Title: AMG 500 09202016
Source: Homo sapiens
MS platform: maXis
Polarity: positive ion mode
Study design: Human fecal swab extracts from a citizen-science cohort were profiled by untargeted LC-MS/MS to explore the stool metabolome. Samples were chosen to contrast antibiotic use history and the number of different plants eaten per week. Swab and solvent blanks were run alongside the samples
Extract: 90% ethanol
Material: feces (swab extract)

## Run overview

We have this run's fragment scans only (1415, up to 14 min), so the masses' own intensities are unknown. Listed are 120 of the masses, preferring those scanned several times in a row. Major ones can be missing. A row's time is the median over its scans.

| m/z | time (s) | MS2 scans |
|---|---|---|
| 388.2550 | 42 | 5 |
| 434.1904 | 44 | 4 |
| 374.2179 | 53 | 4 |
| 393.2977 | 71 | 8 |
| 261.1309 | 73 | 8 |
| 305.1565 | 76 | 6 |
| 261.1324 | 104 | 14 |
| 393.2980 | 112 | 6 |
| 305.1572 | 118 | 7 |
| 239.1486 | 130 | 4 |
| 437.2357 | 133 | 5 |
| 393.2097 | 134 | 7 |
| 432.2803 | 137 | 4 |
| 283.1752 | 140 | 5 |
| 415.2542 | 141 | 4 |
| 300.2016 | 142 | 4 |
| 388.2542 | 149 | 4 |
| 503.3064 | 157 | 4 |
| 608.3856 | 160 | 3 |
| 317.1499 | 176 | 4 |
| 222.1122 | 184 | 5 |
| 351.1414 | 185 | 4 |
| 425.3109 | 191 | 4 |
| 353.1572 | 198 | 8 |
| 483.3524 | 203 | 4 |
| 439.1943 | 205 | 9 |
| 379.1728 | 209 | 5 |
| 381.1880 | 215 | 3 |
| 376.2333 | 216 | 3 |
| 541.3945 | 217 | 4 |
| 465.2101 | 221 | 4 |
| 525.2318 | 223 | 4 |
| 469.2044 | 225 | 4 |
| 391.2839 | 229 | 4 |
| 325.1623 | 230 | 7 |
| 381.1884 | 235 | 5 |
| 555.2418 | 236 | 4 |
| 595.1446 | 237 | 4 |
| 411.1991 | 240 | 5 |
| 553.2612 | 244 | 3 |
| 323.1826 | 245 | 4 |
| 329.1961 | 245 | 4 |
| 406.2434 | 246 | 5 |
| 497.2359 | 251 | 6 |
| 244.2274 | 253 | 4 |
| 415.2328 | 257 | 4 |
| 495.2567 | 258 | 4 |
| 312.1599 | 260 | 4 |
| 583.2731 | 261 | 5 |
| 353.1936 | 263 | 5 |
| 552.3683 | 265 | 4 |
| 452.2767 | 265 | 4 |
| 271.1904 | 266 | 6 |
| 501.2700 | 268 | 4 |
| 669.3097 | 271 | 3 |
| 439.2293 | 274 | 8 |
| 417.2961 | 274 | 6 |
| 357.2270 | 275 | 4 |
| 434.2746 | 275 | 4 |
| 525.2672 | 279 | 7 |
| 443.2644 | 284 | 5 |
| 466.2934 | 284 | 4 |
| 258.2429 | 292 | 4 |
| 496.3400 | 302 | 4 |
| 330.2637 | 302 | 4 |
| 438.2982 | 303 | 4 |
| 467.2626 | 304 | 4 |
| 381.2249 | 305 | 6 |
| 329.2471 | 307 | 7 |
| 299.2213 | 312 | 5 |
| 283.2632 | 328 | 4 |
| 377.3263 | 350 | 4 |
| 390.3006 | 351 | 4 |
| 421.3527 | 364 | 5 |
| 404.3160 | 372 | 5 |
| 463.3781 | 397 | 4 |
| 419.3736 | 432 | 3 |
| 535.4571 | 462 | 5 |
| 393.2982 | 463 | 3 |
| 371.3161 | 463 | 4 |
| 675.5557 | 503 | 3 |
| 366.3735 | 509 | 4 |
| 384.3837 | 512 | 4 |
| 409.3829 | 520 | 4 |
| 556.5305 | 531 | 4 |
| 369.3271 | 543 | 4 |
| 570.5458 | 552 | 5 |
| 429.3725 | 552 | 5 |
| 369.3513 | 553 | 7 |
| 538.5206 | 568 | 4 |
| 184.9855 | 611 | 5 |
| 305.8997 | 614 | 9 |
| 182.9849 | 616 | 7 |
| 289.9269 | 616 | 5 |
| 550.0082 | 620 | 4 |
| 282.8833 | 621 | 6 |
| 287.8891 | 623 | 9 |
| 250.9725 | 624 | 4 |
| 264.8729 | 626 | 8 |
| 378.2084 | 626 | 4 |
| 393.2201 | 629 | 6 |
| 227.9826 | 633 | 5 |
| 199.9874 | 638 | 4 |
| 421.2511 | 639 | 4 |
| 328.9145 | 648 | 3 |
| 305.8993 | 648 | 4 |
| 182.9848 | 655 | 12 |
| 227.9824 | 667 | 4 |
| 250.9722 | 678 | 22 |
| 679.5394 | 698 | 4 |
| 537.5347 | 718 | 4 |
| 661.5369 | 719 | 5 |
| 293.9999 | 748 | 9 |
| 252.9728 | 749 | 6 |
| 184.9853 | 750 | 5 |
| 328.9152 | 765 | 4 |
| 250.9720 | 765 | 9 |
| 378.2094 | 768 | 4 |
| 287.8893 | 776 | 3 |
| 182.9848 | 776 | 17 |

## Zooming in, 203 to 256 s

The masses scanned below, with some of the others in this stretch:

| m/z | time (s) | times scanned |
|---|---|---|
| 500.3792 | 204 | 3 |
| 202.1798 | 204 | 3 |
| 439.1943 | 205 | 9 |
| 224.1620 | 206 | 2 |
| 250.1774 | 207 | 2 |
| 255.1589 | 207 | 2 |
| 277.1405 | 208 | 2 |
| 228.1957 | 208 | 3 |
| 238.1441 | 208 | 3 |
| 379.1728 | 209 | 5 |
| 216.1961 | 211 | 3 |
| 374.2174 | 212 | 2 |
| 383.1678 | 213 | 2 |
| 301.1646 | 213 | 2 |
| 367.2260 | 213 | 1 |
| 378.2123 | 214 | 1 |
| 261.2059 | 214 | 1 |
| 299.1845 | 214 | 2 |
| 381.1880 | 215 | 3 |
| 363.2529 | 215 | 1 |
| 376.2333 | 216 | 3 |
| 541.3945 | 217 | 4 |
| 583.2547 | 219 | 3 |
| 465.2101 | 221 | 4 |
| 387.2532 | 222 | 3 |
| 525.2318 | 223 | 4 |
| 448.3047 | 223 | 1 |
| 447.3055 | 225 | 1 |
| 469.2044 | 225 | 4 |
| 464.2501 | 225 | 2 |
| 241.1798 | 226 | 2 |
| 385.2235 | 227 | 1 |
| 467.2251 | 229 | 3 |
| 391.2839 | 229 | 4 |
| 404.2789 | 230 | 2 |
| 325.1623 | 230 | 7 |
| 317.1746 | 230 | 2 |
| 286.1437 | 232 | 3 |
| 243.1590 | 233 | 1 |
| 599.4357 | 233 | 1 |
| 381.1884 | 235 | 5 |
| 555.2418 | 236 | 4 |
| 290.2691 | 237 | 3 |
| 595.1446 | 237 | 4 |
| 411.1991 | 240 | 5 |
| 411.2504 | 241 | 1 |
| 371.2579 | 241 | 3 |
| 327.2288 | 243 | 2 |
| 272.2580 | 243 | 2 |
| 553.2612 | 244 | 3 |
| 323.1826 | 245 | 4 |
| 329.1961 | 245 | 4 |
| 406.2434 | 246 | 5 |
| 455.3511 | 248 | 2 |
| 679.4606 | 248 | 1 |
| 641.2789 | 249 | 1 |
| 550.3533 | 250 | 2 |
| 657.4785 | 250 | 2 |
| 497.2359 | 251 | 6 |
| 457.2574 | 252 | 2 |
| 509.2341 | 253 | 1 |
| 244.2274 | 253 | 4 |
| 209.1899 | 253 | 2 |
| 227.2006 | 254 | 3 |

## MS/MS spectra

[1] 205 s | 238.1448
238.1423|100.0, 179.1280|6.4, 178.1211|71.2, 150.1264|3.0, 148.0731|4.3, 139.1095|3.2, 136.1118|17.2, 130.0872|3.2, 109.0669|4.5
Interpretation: Ion C13H20NO3+, likely [M+H]+ of C13H19NO3; structure open. A better scan would help confirm this. (p = 0.80).
Fragment ions: m/z 238.1423 C13H20NO3+ precursor; m/z 178.1211 C11H16NO+ loss of C2H4O2; m/z 150.1264 C10H16N+ loss of C3H4O3; m/z 136.1118 C9H14N+ loss of C4H6O3

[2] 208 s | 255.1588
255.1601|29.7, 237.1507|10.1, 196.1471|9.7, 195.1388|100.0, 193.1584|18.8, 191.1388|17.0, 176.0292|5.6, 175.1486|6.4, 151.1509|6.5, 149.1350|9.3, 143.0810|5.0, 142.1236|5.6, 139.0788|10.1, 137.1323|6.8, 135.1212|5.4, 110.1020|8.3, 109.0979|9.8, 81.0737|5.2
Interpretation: Best ion formula, uncertain: C14H23O4+.

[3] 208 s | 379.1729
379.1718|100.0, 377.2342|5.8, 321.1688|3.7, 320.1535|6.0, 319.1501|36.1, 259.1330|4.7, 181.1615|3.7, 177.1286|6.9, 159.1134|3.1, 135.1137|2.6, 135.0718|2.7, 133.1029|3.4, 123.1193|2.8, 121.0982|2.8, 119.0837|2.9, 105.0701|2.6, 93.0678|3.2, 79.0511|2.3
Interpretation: Best ion formula, uncertain: C18H28NaO7+. (p = 0.83).
Fragment ions: m/z 379.1718 C18H28NaO7+ precursor; m/z 321.1688 C18H25O5+; m/z 319.1501 C16H24NaO5+ loss of C2H4O2; m/z 105.0701 C8H9+

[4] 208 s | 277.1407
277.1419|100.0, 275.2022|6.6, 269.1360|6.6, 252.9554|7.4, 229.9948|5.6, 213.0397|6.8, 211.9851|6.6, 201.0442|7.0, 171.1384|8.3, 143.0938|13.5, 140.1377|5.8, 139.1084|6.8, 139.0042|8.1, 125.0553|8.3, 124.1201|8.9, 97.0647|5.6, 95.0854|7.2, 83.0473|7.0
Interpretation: By mass alone: 97.0647 C6H9O+, 95.0854 C7H11+.

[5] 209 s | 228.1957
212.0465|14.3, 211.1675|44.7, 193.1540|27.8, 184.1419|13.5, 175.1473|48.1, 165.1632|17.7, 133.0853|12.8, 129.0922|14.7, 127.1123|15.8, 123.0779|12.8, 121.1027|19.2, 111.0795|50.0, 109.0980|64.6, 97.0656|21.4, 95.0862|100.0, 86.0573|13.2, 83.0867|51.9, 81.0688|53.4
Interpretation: Losses from the precursor: NH3 to 211.1675. By mass alone: 165.1632 C12H21+, 81.0688 C6H9+.

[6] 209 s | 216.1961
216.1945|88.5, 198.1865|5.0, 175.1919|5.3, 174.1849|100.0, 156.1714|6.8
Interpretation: Ion C12H26NO2+, likely [M+H]+ of C12H25NO2; structure open. A better scan would help confirm this. (p = 0.92).
Ranked candidates for C12H25NO2 [M+H]+: CC(=O)NCCCCCCCCCCO (in silico) (0.13); CCCCCCCCN(CCO)C(C)=O (in silico) (0.04); not listed (0.83)
Fragment ions: m/z 216.1945 C12H26NO2+ precursor; m/z 174.1849 C10H24NO+ loss of C2H2O

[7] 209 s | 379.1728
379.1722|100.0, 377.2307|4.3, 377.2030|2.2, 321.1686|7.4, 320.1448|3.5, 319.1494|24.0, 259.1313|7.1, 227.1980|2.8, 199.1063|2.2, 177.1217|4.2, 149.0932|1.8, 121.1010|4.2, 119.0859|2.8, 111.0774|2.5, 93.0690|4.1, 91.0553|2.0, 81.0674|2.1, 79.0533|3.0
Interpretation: Best ion formula, uncertain: C18H28NaO7+. (p = 0.86).
Fragment ions: m/z 379.1722 C18H28NaO7+ precursor; m/z 321.1686 C18H25O5+; m/z 319.1494 C16H24NaO5+ loss of C2H4O2; m/z 259.1313 C16H19O3+; m/z 149.0932 C8H14NaO+; m/z 121.1010 C9H13+; m/z 119.0859 C9H11+; m/z 111.0774 C5H12NaO+; m/z 93.0690 C7H9+; m/z 79.0533 C6H7+

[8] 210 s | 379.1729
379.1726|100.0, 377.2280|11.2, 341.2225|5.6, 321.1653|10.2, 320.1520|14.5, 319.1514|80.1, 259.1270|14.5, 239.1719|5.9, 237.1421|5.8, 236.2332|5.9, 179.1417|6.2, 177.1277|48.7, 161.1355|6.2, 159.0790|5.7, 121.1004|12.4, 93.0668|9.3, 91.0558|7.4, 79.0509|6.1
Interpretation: Best ion formula, uncertain: C18H28NaO7+. (p = 0.82).
Fragment ions: m/z 379.1726 C18H28NaO7+ precursor; m/z 321.1653 C16H26NaO5+ loss of C2H2O2; m/z 179.1417 C12H19O+; m/z 159.0790 C11H11O+; m/z 121.1004 C9H13+

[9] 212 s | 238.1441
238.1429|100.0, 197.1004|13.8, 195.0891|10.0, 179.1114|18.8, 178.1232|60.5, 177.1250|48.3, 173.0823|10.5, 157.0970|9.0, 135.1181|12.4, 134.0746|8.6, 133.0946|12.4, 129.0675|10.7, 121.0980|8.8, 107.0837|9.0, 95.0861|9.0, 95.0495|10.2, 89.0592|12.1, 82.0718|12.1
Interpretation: Ion formula C13H20NO3+; adduct and structure open. A better scan would help confirm this.

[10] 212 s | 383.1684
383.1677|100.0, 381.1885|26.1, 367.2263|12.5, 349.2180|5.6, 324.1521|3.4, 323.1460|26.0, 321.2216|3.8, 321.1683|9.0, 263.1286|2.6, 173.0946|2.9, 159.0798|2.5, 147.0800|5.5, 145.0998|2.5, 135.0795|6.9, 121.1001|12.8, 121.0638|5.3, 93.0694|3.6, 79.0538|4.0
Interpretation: Ion C17H28NaO8+, likely [M+Na]+ of C17H28O8; structure open. (p = 0.70).
Ranked candidates for C17H28O8 [M+Na]+: 4,6,8-triacetyloxynonan-2-yl acetate, CC(=O)OC(C)CC(CC(CC(C)OC(C)=O)OC(C)=O)OC(C)=O (0.19); [5-acetyloxy-3,3-bis(2-acetyloxyethyl)pentyl] acetate, CC(=O)OCCC(CCOC(C)=O)(CCOC(C)=O)CCOC(C)=O (0.07); not listed (0.74)
Fragment ions: m/z 383.1677 C17H28NaO8+ precursor; m/z 173.0946 C12H13O+; m/z 159.0798 C11H11O+; m/z 147.0800 C10H11O+; m/z 145.0998 C11H13+; m/z 135.0795 C9H11O+; m/z 121.1001 C9H13+; m/z 121.0638 C8H9O+; m/z 93.0694 C7H9+; m/z 79.0538 C6H7+

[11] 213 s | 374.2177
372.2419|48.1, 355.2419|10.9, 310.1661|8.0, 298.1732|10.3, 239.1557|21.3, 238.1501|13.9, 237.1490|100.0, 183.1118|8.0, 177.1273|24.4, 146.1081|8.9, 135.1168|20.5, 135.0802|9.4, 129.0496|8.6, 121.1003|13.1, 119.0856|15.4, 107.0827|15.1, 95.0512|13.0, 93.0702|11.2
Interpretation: Best ion formula, uncertain: C18H32NO7+. A better scan would help confirm this. (p = 0.79).
Fragment ions: m/z 237.1490 C17H19N+•; m/z 177.1273 C12H17O+ loss of C6H15NO6; m/z 135.1168 C10H15+; m/z 135.0802 C9H11O+; m/z 121.1003 C9H13+; m/z 119.0856 C9H11+; m/z 93.0702 C7H9+

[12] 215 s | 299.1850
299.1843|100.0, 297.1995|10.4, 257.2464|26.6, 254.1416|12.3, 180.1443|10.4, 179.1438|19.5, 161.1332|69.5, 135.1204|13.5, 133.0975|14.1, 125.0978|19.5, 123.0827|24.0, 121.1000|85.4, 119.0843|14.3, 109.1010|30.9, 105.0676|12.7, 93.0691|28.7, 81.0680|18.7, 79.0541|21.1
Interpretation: Best ion formula, uncertain: C16H27O5+.

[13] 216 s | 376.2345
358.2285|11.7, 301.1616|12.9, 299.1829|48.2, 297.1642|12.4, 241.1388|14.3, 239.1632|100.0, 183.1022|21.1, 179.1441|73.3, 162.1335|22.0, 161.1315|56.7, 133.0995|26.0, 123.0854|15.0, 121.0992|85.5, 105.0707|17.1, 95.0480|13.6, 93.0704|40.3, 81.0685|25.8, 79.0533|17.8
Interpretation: Ion C18H34NO7+, likely [M+NH4]+ of C18H30O7; structure open. A better scan would help confirm this. (p = 0.89).
Fragment ions: m/z 301.1616 C15H25O6+ loss of C3H9NO; m/z 299.1829 C16H27O5+ loss of C2H7NO2; m/z 239.1632 C14H23O3+ loss of C4H11NO4; m/z 161.1315 C12H17+; m/z 133.0995 C10H13+; m/z 95.0480 C6H7O+; m/z 93.0704 C7H9+; m/z 81.0685 C6H9+; m/z 79.0533 C6H7+

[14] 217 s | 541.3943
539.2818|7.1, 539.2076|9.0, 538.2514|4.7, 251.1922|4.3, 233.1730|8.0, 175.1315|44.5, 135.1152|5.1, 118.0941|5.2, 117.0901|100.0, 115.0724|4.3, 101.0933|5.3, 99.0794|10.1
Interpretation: [M+H]+ of C27H56O10, probably PPG (9), CC(O)COC(C)COC(C)COC(C)COC(C)COC(C)COC(C)COC(C)COC(C)CO. (p = 0.83). Class: Organooxygen compounds.
Ranked candidates for C27H56O10 [M+H]+: PPG (9), CC(O)COC(C)COC(C)COC(C)COC(C)COC(C)COC(C)COC(C)COC(C)CO (0.83); not listed (0.17)
Fragment ions: m/z 233.1730 C12H25O4+; m/z 175.1315 C9H19O3+; m/z 135.1152 C10H15+; m/z 117.0901 C6H13O2+; m/z 99.0794 C6H11O+

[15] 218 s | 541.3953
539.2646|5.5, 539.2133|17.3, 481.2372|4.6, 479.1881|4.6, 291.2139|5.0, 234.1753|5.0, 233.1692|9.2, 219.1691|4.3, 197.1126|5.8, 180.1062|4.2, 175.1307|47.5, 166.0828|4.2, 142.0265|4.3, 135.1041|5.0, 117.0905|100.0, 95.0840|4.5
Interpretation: [M+H]+ of C27H56O10, probably PPG (9), CC(O)COC(C)COC(C)COC(C)COC(C)COC(C)COC(C)COC(C)COC(C)CO. (p = 0.83). Class: Organooxygen compounds.
Ranked candidates for C27H56O10 [M+H]+: PPG (9), CC(O)COC(C)COC(C)COC(C)COC(C)COC(C)COC(C)COC(C)COC(C)CO (0.83); not listed (0.17)
Fragment ions: m/z 291.2139 C15H31O5+; m/z 117.0905 C6H13O2+

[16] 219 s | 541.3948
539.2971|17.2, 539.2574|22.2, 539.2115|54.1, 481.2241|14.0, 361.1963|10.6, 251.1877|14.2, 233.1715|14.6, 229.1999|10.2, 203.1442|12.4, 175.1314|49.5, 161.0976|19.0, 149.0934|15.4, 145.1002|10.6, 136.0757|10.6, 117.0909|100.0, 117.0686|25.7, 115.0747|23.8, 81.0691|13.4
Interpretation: [M+H]+ of C27H56O10, probably PPG (9), CC(O)COC(C)COC(C)COC(C)COC(C)COC(C)COC(C)COC(C)COC(C)CO. (p = 0.83). Class: Organooxygen compounds.
Ranked candidates for C27H56O10 [M+H]+: PPG (9), CC(O)COC(C)COC(C)COC(C)COC(C)COC(C)COC(C)COC(C)COC(C)CO (0.83); not listed (0.17)
Fragment ions: m/z 175.1314 C9H19O3+; m/z 145.1002 C11H13+; m/z 117.0909 C6H13O2+; m/z 117.0686 C9H9+; m/z 115.0747 C6H11O2+; m/z 81.0691 C6H9+

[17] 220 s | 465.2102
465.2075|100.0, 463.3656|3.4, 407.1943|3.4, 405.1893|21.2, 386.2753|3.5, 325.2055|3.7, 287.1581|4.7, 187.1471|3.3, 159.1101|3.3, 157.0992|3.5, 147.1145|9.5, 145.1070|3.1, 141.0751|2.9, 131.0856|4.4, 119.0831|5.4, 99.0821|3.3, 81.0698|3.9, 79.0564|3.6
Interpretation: Best ion formula, uncertain: C22H34NaO9+.

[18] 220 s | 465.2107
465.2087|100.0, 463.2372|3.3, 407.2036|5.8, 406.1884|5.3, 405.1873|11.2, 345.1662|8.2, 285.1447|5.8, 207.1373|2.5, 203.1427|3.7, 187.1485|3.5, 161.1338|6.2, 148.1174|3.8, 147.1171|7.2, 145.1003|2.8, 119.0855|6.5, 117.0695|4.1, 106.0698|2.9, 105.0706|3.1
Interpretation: Ion formula C22H34NaO9+; adduct and structure open. A better scan would help confirm this.

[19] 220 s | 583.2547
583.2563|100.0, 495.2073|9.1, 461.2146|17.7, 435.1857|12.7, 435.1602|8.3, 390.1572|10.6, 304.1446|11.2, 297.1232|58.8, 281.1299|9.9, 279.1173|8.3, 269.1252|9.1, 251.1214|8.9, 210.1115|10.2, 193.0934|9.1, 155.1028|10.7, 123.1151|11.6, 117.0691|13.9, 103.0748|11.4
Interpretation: By mass alone: 117.0691 C9H9+, 103.0748 C5H11O2+.

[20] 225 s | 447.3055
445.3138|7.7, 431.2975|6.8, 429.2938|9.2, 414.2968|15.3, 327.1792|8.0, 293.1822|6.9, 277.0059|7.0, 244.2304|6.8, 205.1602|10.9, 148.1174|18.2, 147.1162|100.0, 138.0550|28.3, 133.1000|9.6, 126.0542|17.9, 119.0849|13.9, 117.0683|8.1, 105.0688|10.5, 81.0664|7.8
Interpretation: Tentative formulas, best first: C22H43N2O7+ 0.65. Top candidate: [M+H]+ of C22H42N2O7. If C22H43N2O7+: peaks explained: 429.2938 C22H41N2O6+, 147.1162 C11H15+, 138.0550 C7H8NO2+, 133.1000 C10H13+, 126.0542 C6H8NO2+, 119.0849 C9H11+, 117.0683 C9H9+, 105.0688 C8H9+.

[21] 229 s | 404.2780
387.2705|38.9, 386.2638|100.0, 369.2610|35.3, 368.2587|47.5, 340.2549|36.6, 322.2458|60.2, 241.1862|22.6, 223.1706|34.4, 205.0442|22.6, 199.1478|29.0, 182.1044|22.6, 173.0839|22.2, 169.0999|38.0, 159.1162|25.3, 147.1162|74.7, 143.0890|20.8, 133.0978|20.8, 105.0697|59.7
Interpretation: Best ion formula, uncertain: C24H38NO4+. A better scan would help confirm this.

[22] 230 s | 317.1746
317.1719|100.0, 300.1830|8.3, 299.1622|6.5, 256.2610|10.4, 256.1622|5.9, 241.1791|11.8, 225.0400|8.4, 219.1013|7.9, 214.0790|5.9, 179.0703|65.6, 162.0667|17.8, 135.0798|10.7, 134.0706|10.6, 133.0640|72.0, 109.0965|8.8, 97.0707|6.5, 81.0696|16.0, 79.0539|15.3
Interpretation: Ion formula C19H25O4+; adduct and structure open. (p = 0.97).
Fragment ions: m/z 317.1719 C19H25O4+ precursor; m/z 299.1622 C19H23O3+ loss of H2O; m/z 219.1013 C13H15O3+ loss of C6H10O; m/z 162.0667 C10H10O2+•; m/z 135.0798 C9H11O+ loss of C10H14O3; m/z 133.0640 C9H9O+ loss of C10H16O3; m/z 81.0696 C6H9+; m/z 79.0539 C6H7+

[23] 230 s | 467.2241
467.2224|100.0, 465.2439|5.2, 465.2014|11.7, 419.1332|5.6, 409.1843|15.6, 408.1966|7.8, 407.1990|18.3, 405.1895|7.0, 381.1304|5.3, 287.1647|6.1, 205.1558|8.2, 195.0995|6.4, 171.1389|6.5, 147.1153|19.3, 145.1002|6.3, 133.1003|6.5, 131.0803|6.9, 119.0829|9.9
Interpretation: Best ion formula, uncertain: C22H36NaO9+. A better scan would help confirm this.

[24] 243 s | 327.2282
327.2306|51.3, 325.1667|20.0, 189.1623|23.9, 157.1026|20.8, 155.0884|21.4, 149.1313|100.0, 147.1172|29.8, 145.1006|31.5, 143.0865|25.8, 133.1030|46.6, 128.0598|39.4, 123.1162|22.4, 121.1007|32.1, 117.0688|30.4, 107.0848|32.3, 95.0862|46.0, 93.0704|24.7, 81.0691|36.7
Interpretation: By mass alone: 149.1313 C11H17+, 145.1006 C11H13+, 123.1162 C9H15+, 121.1007 C9H13+, 117.0688 C9H9+, 107.0848 C8H11+, 81.0691 C6H9+.

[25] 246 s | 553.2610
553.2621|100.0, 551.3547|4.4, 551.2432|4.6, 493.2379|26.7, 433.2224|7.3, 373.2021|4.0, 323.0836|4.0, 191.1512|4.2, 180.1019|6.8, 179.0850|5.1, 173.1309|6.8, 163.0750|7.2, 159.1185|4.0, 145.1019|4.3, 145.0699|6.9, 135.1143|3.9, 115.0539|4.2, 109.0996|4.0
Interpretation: Best ion formula, uncertain: C26H42NaO11+. A better scan would help confirm this.

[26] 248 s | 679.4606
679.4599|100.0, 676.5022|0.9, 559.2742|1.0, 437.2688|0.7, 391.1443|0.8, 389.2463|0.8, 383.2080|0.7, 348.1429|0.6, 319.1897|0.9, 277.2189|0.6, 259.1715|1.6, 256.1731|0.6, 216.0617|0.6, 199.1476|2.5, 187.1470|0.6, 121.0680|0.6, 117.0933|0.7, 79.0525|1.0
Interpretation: Ion formula C33H68NaO12+; adduct and structure open. This ion alone may not settle the call.

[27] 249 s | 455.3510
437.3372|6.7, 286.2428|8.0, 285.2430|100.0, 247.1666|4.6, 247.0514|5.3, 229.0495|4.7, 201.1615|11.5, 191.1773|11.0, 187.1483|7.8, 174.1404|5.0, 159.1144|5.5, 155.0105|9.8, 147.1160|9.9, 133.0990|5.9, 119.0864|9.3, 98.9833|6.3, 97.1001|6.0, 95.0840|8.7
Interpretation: Best ion formula, uncertain: C30H47O3+.

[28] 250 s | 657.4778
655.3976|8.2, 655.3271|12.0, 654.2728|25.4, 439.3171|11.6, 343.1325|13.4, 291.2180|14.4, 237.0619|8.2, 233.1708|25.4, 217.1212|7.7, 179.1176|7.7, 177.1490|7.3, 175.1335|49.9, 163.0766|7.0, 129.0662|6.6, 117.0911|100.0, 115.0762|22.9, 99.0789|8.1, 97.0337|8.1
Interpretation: [M+H]+ of C33H68O12, probably PPG (11), CC(O)COC(C)COC(C)COC(C)COC(C)COC(C)COC(C)COC(C)COC(C)COC(C)COC(C)CO.

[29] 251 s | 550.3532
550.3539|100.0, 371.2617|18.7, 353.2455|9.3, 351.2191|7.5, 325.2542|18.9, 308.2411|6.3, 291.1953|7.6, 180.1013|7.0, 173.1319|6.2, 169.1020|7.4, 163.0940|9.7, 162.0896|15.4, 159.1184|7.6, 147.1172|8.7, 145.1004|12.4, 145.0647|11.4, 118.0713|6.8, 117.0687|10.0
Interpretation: By mass alone: 173.1319 C13H17+, 145.1004 C11H13+, 117.0687 C9H9+.

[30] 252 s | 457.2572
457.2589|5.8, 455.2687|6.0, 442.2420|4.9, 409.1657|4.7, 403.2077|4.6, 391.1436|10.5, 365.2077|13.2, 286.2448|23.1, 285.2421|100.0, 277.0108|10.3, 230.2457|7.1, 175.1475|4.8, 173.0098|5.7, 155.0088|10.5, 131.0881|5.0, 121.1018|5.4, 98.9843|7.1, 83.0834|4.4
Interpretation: Likely the lipid LPG 14:0 (C20H41O9P, [M+H]+). (p = 0.75).
Fragment ions: m/z 457.2589 C20H42O9P+ precursor; m/z 403.2077 C16H36O9P+ loss of C4H6; m/z 365.2077 C17H34O6P+ loss of C3H8O3; m/z 285.2421 C17H33O3+ loss of C3H9O6P; m/z 175.1475 C13H19+; m/z 155.0088 C3H8O5P+; m/z 98.9843 H4O4P+

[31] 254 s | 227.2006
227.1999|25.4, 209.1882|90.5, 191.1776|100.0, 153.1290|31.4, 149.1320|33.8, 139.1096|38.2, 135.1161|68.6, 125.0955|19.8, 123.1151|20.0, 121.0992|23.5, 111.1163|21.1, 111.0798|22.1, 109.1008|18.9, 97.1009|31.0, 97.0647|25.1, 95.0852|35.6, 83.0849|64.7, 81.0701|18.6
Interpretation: Ion formula C14H27O2+; adduct and structure open. (p = 1.00).
Fragment ions: m/z 227.1999 C14H27O2+ precursor; m/z 209.1882 C14H25O+ loss of H2O; m/z 191.1776 C14H23+ loss of 2 H2O; m/z 149.1320 C11H17+; m/z 125.0955 C8H13O+ loss of C6H14O; m/z 111.1163 C8H15+ loss of C6H12O2; m/z 111.0798 C7H11O+ loss of C7H16O; m/z 109.1008 C8H13+ loss of C6H14O2; m/z 97.1009 C7H13+ loss of C7H14O2; m/z 97.0647 C6H9O+ loss of C8H18O; m/z 95.0852 C7H11+ loss of C7H16O2; m/z 83.0849 C6H11+ loss of C8H16O2; m/z 81.0701 C6H9+ loss of C8H18O2

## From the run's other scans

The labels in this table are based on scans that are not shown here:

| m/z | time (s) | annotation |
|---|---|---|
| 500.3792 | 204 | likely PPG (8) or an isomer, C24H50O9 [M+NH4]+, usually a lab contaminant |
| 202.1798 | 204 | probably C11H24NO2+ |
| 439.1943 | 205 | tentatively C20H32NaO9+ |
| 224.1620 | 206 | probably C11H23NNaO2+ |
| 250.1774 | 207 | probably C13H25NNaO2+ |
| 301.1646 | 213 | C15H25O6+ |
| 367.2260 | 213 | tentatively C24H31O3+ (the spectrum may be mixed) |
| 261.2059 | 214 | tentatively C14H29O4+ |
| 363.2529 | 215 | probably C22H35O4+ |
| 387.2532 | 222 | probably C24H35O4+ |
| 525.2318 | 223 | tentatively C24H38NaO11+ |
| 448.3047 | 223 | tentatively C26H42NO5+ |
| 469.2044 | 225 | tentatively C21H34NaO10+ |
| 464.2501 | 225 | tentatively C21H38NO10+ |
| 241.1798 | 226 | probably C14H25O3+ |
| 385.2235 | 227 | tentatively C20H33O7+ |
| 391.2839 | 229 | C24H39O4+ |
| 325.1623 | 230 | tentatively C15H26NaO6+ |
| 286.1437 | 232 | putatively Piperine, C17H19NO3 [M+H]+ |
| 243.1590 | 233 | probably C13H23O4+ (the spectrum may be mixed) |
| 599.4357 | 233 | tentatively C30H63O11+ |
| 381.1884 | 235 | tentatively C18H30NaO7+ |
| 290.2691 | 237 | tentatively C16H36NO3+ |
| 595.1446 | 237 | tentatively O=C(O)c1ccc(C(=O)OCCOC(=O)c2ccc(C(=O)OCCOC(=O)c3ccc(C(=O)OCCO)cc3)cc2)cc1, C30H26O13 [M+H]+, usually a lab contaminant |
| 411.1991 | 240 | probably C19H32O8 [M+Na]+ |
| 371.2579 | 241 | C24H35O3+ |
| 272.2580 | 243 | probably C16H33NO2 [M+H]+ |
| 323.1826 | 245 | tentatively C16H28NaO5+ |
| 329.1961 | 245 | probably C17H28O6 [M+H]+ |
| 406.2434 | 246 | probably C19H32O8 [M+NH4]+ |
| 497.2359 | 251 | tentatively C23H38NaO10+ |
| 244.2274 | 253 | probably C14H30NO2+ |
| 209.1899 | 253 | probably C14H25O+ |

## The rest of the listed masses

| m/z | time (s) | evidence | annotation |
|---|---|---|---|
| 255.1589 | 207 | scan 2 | tentatively C14H23O4+ |
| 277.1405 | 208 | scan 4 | no label |
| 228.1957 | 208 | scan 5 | no label |
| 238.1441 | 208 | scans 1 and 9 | probably C13H19NO3 [M+H]+ |
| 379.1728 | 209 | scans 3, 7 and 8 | tentatively C18H28NaO7+ |
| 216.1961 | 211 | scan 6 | probably C12H25NO2 [M+H]+ |
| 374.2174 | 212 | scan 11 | tentatively C18H32NO7+ |
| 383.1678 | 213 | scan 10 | probably C17H28O8 [M+Na]+ |
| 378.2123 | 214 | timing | probably [M+NH4]+ of the molecule that gives 383.1678 (C17H28O8) |
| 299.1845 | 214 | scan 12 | tentatively C16H27O5+ |
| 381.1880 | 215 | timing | probably [M+Na]+ of the molecule that gives 376.2333 (C18H30O7) |
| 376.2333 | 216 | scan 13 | probably C18H30O7 [M+NH4]+ |
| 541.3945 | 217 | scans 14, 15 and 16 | likely PPG (9), C27H56O10 [M+H]+, usually a lab contaminant |
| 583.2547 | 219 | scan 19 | no label |
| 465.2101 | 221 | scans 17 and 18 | tentatively C22H34NaO9+ |
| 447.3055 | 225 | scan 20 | no label |
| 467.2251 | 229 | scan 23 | tentatively C22H36NaO9+ |
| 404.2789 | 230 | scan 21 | tentatively C24H38NO4+ |
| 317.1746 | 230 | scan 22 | C19H25O4+ |
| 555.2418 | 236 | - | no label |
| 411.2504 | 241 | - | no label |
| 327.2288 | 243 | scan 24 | no label |
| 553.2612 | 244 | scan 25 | tentatively C26H42NaO11+ |
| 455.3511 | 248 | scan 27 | tentatively C30H47O3+ |
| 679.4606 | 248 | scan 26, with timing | probably [M+Na]+ of the molecule that gives 657.4785 (likely PPG (11)), usually a lab contaminant |
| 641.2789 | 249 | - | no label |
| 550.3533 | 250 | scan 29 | no label |
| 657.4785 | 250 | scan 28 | likely PPG (11), C33H68O12 [M+H]+, usually a lab contaminant |
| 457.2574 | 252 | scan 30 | likely LPG 14:0, C20H41O9P [M+H]+ |
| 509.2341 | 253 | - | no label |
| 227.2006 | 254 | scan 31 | C14H27O2+ |

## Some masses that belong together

- At 213 s, 2 masses probably come from one molecule, C17H28O8: 383.1678 [M+Na]+ and 378.2123 [M+NH4]+.
- At 216 s, 2 masses probably come from one molecule, C18H30O7: 376.2333 [M+NH4]+ and 381.1880 [M+Na]+.
- At 250 s, 2 masses probably come from one molecule, likely PPG (11) (C33H68O12), usually a lab contaminant: 657.4785 [M+H]+ and 679.4606 [M+Na]+.